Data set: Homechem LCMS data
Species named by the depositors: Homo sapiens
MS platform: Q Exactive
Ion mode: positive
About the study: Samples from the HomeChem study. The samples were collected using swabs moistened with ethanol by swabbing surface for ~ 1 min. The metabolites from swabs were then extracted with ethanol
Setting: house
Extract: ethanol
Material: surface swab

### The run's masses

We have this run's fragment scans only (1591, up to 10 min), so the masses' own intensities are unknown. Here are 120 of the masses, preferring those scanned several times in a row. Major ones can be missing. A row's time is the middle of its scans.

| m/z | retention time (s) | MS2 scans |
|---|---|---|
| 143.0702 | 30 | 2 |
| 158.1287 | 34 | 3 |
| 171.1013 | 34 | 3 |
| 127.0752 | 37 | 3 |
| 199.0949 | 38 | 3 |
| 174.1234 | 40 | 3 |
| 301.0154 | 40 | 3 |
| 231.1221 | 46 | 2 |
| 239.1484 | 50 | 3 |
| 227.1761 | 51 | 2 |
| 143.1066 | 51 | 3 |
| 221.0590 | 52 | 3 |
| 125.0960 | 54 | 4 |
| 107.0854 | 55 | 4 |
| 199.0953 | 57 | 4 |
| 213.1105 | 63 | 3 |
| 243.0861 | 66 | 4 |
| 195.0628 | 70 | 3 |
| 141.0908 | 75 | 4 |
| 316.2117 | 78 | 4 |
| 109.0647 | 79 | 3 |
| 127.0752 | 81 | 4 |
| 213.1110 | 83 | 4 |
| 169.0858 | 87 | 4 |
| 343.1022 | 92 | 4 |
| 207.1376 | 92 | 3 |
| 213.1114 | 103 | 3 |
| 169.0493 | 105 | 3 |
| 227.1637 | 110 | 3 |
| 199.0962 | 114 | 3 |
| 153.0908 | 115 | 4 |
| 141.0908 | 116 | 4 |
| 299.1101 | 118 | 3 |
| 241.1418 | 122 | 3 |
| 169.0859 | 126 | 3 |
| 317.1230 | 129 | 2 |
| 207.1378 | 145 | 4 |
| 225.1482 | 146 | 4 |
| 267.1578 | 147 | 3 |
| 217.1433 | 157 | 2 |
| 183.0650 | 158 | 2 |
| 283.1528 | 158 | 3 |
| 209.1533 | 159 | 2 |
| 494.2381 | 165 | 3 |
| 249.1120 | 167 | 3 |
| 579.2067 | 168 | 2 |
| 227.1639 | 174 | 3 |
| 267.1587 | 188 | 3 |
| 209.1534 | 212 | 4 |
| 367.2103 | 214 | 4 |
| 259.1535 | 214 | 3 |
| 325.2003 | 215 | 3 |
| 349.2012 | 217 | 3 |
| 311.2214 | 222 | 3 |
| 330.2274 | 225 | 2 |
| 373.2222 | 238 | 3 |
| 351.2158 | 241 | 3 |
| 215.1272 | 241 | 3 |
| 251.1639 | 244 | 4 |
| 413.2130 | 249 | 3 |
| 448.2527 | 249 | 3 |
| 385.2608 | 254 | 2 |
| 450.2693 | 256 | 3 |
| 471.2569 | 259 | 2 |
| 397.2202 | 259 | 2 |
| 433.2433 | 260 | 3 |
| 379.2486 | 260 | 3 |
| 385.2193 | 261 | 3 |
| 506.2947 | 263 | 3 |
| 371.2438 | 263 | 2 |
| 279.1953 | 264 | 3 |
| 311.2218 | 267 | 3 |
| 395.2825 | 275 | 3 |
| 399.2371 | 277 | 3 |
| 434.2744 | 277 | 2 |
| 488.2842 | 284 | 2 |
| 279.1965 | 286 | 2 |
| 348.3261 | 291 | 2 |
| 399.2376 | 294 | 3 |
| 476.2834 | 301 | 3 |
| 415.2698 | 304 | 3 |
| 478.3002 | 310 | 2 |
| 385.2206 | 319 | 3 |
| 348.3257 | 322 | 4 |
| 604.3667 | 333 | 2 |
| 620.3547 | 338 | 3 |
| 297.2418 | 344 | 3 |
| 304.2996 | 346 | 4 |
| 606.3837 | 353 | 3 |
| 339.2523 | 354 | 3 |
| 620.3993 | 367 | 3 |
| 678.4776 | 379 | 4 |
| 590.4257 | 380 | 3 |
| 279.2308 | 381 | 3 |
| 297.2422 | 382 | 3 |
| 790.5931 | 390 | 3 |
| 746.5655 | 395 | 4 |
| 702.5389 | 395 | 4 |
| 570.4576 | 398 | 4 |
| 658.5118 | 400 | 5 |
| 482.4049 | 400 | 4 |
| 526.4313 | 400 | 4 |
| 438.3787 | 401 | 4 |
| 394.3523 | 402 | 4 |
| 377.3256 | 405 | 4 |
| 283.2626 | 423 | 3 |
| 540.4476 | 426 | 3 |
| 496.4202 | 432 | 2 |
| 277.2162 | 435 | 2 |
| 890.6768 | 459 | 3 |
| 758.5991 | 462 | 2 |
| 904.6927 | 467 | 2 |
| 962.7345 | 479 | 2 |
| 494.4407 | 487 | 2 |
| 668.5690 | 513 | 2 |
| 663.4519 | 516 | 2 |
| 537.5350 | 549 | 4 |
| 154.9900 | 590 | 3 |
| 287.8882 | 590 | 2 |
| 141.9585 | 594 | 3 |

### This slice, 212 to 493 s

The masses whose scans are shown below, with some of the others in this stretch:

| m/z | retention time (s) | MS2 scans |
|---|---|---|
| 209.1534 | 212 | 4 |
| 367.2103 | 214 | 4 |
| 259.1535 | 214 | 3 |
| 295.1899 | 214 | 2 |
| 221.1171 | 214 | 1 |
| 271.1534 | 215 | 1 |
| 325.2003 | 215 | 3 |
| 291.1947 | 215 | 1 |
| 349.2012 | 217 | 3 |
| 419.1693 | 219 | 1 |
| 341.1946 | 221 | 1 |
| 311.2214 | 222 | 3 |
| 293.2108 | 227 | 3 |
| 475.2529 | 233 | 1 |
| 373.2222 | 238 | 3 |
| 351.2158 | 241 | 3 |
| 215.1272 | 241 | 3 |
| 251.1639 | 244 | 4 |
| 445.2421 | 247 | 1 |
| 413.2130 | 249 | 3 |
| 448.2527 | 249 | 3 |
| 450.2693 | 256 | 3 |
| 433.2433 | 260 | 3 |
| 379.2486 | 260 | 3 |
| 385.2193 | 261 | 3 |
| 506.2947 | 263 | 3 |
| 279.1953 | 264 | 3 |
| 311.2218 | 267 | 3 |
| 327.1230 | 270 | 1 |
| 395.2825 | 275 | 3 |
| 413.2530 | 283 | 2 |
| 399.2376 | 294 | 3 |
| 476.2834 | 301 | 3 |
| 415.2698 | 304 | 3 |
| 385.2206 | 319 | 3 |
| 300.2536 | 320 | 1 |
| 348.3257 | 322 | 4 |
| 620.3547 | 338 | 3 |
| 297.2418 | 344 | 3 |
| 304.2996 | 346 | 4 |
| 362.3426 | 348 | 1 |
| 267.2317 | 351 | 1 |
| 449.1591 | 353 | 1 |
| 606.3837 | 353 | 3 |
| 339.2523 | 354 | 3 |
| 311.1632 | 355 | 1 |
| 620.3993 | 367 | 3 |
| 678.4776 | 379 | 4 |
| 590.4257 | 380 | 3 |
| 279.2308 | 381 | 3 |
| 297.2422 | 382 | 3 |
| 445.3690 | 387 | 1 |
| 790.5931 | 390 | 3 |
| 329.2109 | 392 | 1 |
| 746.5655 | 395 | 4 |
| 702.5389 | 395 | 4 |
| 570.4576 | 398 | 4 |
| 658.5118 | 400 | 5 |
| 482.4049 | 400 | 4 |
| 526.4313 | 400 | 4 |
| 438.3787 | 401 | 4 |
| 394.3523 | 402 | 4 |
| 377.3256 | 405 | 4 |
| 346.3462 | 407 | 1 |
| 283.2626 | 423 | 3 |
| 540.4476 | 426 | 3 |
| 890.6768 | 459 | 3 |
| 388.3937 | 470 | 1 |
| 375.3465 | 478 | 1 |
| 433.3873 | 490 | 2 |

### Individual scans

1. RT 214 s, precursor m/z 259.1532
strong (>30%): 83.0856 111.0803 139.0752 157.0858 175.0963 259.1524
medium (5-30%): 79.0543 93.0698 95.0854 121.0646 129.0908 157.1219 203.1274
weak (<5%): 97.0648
C13H23O5+; most likely C13H22O5 as [M+H]+. No structure assigned.
Assigned peaks:
259.1524 precursor
203.1274 C10H19O4+ (C3H4O lost)
175.0963 C8H15O4+ (C5H8O lost)
157.1219 C9H17O2+
157.0858 C8H13O3+
139.0752 C8H11O2+
129.0908 C7H13O2+
121.0646 C8H9O+
111.0803 C7H11O+
95.0854 C7H11+
93.0698 C7H9+
83.0856 C6H11+
79.0543 C6H7+

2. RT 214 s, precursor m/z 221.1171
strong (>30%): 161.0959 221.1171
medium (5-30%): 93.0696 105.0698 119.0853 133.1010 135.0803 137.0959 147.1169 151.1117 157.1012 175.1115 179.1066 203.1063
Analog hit: Eremofortin B | CC(C)=C1CC2(C)C(=CC1=O)C1OC1C(O)C2C | [M+H]+ | delta -28.0313 | -C2H4. Likely C13H16O3, observed as [M+H]+. Treat the relationship as a lead only.
Assigned peaks:
221.1171 precursor
179.1066 C11H15O2+ (C2H2O lost)
175.1115 C12H15O+ (CH2O2 lost)
161.0959 C11H13O+ (C2H4O2 lost)
157.1012 C12H13+ (CH2O2 + H2O lost)
151.1117 C10H15O+ (C3H2O2 lost)
147.1169 C11H15+ (C2H2O3 lost)
137.0959 C9H13O+ (C4H4O2 lost)
133.1010 C10H13+ (C3H4O3 lost)
119.0853 C9H11+
105.0698 C8H9+
93.0696 C7H9+

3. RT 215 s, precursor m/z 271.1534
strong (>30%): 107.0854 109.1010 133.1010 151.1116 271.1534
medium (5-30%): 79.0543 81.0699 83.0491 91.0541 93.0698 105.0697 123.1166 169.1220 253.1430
Composition C14H23O5+; not identified further.
Assigned peaks:
271.1534 precursor
253.1430 C14H21O4+ (H2O lost)
169.1220 C10H17O2+
151.1116 C10H15O+
133.1010 C10H13+
123.1166 C9H15+
109.1010 C8H13+
107.0854 C8H11+
105.0697 C8H9+
93.0698 C7H9+
91.0541 C7H7+
83.0491 C5H7O+
81.0699 C6H9+
79.0543 C6H7+

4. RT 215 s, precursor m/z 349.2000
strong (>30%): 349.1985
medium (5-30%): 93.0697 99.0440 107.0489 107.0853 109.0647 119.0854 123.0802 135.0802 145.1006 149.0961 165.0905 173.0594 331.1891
Tentative composition C20H29O5+. This ion alone may not settle the call.
Assigned peaks:
349.1985 precursor
331.1891 C20H27O4+ (H2O lost)
173.0594 C11H9O2+
165.0905 C10H13O2+
149.0961 C10H13O+
145.1006 C11H13+
123.0802 C8H11O+
119.0854 C9H11+
109.0647 C7H9O+
107.0853 C8H11+
107.0489 C7H7O+
99.0440 C5H7O2+
93.0697 C7H9+

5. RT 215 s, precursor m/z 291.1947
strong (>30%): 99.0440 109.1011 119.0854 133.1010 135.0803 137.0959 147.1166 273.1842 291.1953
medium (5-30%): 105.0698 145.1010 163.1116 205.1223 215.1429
C18H27O3+; most likely C18H26O3 as [M+H]+. No structure assigned.
Assigned peaks:
291.1953 precursor
273.1842 C18H25O2+ (H2O lost)
215.1429 C15H19O+ (C3H8O2 lost)
205.1223 C13H17O2+ (C5H10O lost)
163.1116 C11H15O+
147.1166 C11H15+
145.1010 C11H13+
137.0959 C9H13O+
133.1010 C10H13+
119.0854 C9H11+
109.1011 C8H13+
105.0698 C8H9+
99.0440 C5H7O2+

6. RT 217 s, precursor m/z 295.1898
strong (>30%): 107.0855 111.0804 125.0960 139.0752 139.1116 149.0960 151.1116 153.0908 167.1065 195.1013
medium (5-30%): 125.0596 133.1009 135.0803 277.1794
Composition C17H27O4+; not identified further.
Assigned peaks:
277.1794 C17H25O3+ (H2O lost)
195.1013 C11H15O3+
167.1065 C10H15O2+
153.0908 C9H13O2+
151.1116 C10H15O+
149.0960 C10H13O+
139.1116 C9H15O+
139.0752 C8H11O2+
133.1009 C10H13+
125.0596 C7H9O2+
111.0804 C7H11O+
107.0855 C8H11+

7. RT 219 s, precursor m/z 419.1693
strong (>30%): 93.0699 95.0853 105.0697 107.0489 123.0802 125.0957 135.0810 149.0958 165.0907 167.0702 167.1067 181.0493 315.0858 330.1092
[M+H]+ of C22H26O8: syringaresinol, COc1cc(C2OCC3C(c4cc(OC)c(O)c(OC)c4)OCC23)cc(OC)c1O, or an isomer much like it.
Assigned peaks:
330.1092 C18H18O6+•
315.0858 C17H15O6+
181.0493 C9H9O4+
167.1067 C10H15O2+
167.0702 C9H11O3+
165.0907 C10H13O2+
149.0958 C10H13O+
123.0802 C8H11O+
107.0489 C7H7O+
105.0697 C8H9+
95.0853 C7H11+
93.0699 C7H9+
Structure candidates for C22H26O8 [M+H]+, most likely first:
49% syringaresinol, COc1cc(C2OCC3C(c4cc(OC)c(O)c(OC)c4)OCC23)cc(OC)c1O
51% none of these

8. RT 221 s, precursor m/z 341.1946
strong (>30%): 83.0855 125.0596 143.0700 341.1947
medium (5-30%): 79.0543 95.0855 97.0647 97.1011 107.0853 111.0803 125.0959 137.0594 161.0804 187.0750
Composition C18H29O6+; not identified further.
Assigned peaks:
341.1947 precursor
187.0750 C12H11O2+
161.0804 C7H13O4+
143.0700 C7H11O3+
137.0594 C8H9O2+
125.0596 C7H9O2+
111.0803 C7H11O+
107.0853 C8H11+
97.1011 C7H13+
97.0647 C6H9O+
95.0855 C7H11+
83.0855 C6H11+
79.0543 C6H7+

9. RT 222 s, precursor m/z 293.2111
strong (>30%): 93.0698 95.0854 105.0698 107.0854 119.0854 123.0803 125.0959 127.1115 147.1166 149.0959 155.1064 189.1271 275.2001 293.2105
Composition C18H29O3+; not identified further. Possibly formed in the source.
Assigned peaks:
293.2105 precursor
275.2001 C18H27O2+ (H2O lost)
189.1271 C13H17O+
155.1064 C9H15O2+
149.0959 C10H13O+
147.1166 C11H15+
127.1115 C8H15O+
123.0803 C8H11O+
119.0854 C9H11+
107.0854 C8H11+
105.0698 C8H9+
95.0854 C7H11+
93.0698 C7H9+

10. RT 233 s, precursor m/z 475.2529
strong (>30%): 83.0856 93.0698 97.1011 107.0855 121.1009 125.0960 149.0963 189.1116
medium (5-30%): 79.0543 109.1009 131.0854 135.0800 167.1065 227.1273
Tentative composition C23H39O10+. This ion alone may not settle the call.
Assigned peaks:
227.1273 C12H19O4+
189.1116 C9H17O4+
167.1065 C10H15O2+
149.0963 C10H13O+
131.0854 C10H11+
121.1009 C9H13+
109.1009 C8H13+
107.0855 C8H11+
97.1011 C7H13+
93.0698 C7H9+
83.0856 C6H11+
79.0543 C6H7+

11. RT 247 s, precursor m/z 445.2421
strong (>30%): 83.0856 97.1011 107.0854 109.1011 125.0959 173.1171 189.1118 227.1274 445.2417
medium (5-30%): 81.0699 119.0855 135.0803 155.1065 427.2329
C22H37O9+; most likely C22H36O9 as [M+H]+. No structure assigned.
Assigned peaks:
445.2417 precursor
427.2329 C22H35O8+ (H2O lost)
227.1274 C12H19O4+
189.1118 C9H17O4+
173.1171 C9H17O3+
155.1065 C9H15O2+
119.0855 C9H11+
109.1011 C8H13+
107.0854 C8H11+
97.1011 C7H13+
83.0856 C6H11+
81.0699 C6H9+

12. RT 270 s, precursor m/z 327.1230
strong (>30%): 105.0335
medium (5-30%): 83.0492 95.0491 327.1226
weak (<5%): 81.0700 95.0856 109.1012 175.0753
Composition C19H19O5+; not identified further. Likely class: Benzene and substituted derivatives.
Assigned peaks:
327.1226 precursor
105.0335 C7H5O+
95.0491 C6H7O+
83.0492 C5H7O+

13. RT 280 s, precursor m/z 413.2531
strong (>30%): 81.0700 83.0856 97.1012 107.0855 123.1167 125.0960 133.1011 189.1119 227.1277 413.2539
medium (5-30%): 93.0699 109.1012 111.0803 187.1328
Tentative composition C22H37O7+.
Assigned peaks:
413.2539 precursor
227.1277 C12H19O4+
189.1119 C9H17O4+
187.1328 C10H19O3+
133.1011 C10H13+
123.1167 C9H15+
111.0803 C7H11O+
109.1012 C8H13+
107.0855 C8H11+
97.1012 C7H13+
93.0699 C7H9+
83.0856 C6H11+
81.0700 C6H9+

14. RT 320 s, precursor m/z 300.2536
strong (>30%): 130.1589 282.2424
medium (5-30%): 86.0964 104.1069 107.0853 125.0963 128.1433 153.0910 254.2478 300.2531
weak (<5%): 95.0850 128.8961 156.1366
C17H34NO3+; most likely C17H33NO3 as [M+H]+. No structure assigned. Likely class: Fatty Acyls.
Assigned peaks:
300.2531 precursor
282.2424 C17H32NO2+ (H2O lost)
254.2478 C16H32NO+ (CH2O2 lost)
153.0910 C9H13O2+
130.1589 C8H20N+
128.1433 C8H18N+
107.0853 C8H11+
104.1069 C5H14NO+
86.0964 C5H12N+
Structure candidates for C17H33NO3 [M+H]+, most likely first:
30% 9-(octylamino)-9-oxononanoic acid, CCCCCCCCNC(=O)CCCCCCCC(=O)O
9% CCCCN(CCCC)C(=O)CCCCCCCC(=O)O (in silico)
61% none of these

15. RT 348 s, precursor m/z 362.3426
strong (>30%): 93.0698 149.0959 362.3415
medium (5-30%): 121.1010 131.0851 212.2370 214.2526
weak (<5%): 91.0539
Composition C24H44NO+; not identified further.
Assigned peaks:
362.3415 precursor
214.2526 C14H32N+
212.2370 C14H30N+
149.0959 C10H13O+
131.0851 C10H11+
121.1010 C9H13+
93.0698 C7H9+

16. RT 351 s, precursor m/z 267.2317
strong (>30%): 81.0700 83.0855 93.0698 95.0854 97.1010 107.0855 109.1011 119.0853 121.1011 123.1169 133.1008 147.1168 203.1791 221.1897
Composition C17H31O2+; not identified further.
Assigned peaks:
221.1897 C15H25O+ (C2H6O lost)
203.1791 C15H23+
133.1008 C10H13+
123.1169 C9H15+
121.1011 C9H13+
119.0853 C9H11+
109.1011 C8H13+
107.0855 C8H11+
97.1010 C7H13+
95.0854 C7H11+
93.0698 C7H9+
83.0855 C6H11+
81.0700 C6H9+

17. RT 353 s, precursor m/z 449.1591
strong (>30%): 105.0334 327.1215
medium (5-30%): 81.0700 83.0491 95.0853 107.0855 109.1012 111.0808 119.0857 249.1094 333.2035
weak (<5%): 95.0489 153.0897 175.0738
Tentative composition C26H25O7+.
Assigned peaks:
327.1215 C19H19O5+
119.0857 C9H11+
111.0808 C7H11O+
109.1012 C8H13+
107.0855 C8H11+
105.0334 C7H5O+
95.0853 C7H11+
95.0489 C6H7O+
83.0491 C5H7O+
81.0700 C6H9+

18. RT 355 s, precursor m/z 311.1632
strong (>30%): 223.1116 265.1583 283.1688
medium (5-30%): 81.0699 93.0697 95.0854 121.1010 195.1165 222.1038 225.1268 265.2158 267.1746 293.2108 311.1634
Composition C20H23O3+; not identified further.
Assigned peaks:
311.1634 precursor
283.1688 C19H23O2+ (CO lost)
267.1746 C19H23O+ (CO2 lost)
265.1583 C19H21O+ (CH2O2 lost)
225.1268 C16H17O+ (C4H6O2 lost)
223.1116 C16H15O+ (C4H8O2 lost)
222.1038 C16H14O+•
195.1165 C15H15+
121.1010 C9H13+
95.0854 C7H11+
93.0697 C7H9+
81.0699 C6H9+

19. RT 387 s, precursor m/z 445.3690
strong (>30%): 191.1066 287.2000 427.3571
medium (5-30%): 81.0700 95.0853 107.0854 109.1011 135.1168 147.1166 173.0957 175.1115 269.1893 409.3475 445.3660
Level 3: related to the [M+H]+ ion of 7-Oxocholesterol, CC(C)CCCC(C)C1CCC2C3C(=O)C=C4CC(O)CCC4(C)C3CCC12C, with +C2H4O (+44.0262 Da). Formula C29H48O3, [M+H]+. The formula is firmer than the structure.
Assigned peaks:
445.3660 precursor
427.3571 C29H47O2+ (H2O lost)
409.3475 C29H45O+ (2 H2O lost)
175.1115 C12H15O+
147.1166 C11H15+
135.1168 C10H15+
109.1011 C8H13+
107.0854 C8H11+
95.0853 C7H11+
81.0700 C6H9+

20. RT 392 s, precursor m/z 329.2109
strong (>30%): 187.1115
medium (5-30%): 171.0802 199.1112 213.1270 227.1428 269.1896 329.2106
Composition C21H29O3+; not identified further. Likely class: Prenol lipids.
Assigned peaks:
329.2106 precursor
269.1896 C19H25O+ (C2H4O2 lost)
227.1428 C16H19O+
213.1270 C15H17O+
199.1112 C14H15O+
187.1115 C13H15O+
171.0802 C12H11O+

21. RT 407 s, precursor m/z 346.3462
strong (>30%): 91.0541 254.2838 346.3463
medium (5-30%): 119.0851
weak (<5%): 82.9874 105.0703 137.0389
Composition C24H44N+; not identified further. Likely class: Benzene and substituted derivatives.
Assigned peaks:
346.3463 precursor
254.2838 C17H36N+ (C7H8 lost)
119.0851 C9H11+
105.0703 C8H9+
91.0541 C7H7+
Structure candidates, most likely first:
39% benzyl-dimethyl-pentadecylazanium, CCCCCCCCCCCCCCC[N+](C)(C)Cc1ccccc1 as [M]+
10% N-benzylheptadecan-1-amine, CCCCCCCCCCCCCCCCCNCc1ccccc1 as [M+H]+
3% N-benzyl-N-methylhexadecan-1-amine, CCCCCCCCCCCCCCCCN(C)Cc1ccccc1 as [M+H]+
48% none of these

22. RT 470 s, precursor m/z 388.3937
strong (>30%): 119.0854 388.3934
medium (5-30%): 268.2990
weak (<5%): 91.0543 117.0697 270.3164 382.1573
Composition C27H50N+; not identified further. Likely class: Benzene and substituted derivatives.
Assigned peaks:
388.3934 precursor
268.2990 C18H38N+
119.0854 C9H11+
91.0543 C7H7+

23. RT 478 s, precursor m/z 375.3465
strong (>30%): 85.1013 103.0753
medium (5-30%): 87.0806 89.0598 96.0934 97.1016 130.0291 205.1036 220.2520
C22H47O4+; most likely C22H46O4 as [M+H]+. No structure assigned.
Assigned peaks:
103.0753 C5H11O2+
97.1016 C7H13+
87.0806 C5H11O+
85.1013 C6H13+
Structure candidates for C22H46O4 [M+H]+, most likely first:
8% 2-[2-(2-hexadecoxyethoxy)ethoxy]ethanol, CCCCCCCCCCCCCCCCOCCOCCOCCO
5% CCCCCCCCCCCCCOCC(C)OCC(C)OCC(C)O (in silico)
87% none of these

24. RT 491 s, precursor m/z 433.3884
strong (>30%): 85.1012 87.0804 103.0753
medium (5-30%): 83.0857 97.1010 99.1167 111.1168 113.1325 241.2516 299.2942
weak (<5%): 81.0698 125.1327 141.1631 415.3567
Tentative composition C25H53O5+.
Assigned peaks:
299.2942 C19H39O2+
241.2516 C16H33O+
141.1631 C10H21+
113.1325 C8H17+
111.1168 C8H15+
103.0753 C5H11O2+
99.1167 C7H15+
97.1010 C7H13+
87.0804 C5H11O+
85.1012 C6H13+
83.0857 C6H11+
81.0698 C6H9+

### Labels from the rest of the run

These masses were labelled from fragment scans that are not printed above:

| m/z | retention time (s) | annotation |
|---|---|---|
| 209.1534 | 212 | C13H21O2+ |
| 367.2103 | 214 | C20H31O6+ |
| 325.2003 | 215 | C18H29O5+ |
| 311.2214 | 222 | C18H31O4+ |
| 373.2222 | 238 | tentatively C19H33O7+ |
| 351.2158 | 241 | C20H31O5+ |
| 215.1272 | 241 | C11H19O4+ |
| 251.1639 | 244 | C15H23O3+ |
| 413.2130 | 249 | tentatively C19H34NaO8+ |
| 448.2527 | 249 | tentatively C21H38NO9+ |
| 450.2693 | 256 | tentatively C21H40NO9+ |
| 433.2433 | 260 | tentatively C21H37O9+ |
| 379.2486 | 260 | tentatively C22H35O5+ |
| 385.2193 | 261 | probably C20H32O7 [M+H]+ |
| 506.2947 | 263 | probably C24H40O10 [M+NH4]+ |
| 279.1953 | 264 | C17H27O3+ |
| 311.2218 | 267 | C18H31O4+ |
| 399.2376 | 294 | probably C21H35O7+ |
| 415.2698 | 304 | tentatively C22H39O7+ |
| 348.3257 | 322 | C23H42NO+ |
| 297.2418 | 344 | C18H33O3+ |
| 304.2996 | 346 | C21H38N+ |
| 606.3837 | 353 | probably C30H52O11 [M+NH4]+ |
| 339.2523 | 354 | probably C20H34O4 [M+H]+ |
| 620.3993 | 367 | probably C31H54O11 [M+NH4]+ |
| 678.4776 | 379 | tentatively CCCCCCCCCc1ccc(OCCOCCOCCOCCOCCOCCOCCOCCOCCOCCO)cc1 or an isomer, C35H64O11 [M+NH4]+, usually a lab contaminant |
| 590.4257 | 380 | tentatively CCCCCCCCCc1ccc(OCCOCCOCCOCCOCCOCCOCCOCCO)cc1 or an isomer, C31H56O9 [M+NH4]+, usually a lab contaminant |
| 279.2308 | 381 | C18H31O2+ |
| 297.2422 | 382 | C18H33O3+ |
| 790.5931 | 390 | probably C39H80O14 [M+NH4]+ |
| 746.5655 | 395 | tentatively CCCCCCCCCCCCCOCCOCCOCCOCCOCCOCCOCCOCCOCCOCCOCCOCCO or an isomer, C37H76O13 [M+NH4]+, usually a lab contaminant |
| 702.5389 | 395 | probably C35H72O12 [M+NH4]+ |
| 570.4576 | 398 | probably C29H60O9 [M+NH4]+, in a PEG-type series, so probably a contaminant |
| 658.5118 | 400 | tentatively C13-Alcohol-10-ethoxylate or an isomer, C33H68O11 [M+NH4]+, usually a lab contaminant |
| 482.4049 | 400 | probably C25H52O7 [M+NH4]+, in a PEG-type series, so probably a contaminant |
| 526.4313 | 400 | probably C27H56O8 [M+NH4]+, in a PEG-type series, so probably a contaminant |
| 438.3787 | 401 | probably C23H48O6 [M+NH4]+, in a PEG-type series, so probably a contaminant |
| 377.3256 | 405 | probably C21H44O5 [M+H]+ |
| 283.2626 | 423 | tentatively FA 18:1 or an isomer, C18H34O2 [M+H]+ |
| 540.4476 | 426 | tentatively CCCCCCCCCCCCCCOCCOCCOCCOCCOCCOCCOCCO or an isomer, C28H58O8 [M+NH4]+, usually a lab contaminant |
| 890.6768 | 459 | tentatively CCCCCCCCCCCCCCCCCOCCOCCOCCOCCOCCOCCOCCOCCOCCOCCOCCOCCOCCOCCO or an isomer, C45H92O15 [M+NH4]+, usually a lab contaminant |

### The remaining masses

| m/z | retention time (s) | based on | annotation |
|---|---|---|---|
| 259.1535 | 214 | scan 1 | probably C13H22O5 [M+H]+ |
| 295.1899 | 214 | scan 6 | C17H27O4+ |
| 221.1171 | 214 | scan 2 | probably C13H16O3 [M+H]+ |
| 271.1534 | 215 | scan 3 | C14H23O5+ |
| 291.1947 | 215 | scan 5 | probably C18H26O3 [M+H]+ |
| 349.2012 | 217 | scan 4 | tentatively C20H29O5+ |
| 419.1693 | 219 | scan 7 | syringaresinol or an isomer, C22H26O8 [M+H]+ |
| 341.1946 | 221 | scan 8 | C18H29O6+ |
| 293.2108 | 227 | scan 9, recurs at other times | C18H29O3+ (perhaps background, or a peak's tail) |
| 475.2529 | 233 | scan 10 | tentatively C23H39O10+ |
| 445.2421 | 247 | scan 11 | probably C22H36O9 [M+H]+ |
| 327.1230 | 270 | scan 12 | C19H19O5+ |
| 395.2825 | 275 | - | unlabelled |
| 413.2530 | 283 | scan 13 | tentatively C22H37O7+ |
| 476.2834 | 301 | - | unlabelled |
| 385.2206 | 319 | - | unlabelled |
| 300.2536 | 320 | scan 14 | probably C17H33NO3 [M+H]+ |
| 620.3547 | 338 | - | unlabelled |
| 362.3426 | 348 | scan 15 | C24H44NO+ |
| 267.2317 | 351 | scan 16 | C17H31O2+ |
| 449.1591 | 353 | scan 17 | tentatively C26H25O7+ |
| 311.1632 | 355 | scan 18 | C20H23O3+ |
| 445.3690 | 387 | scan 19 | probably C29H48O3 [M+H]+ |
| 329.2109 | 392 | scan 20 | C21H29O3+ |
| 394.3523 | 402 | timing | probably [M+NH4]+ of the molecule that gives 377.3256 (C21H44O5) |
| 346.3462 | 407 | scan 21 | C24H44N+ |
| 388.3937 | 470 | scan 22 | C27H50N+ |
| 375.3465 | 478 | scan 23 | probably C22H46O4 [M+H]+ |
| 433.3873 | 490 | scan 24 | tentatively C25H53O5+ |

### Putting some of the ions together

- At 405 s, 2 masses probably come from one molecule, C21H44O5: 377.3256 [M+H]+ and 394.3523 [M+NH4]+.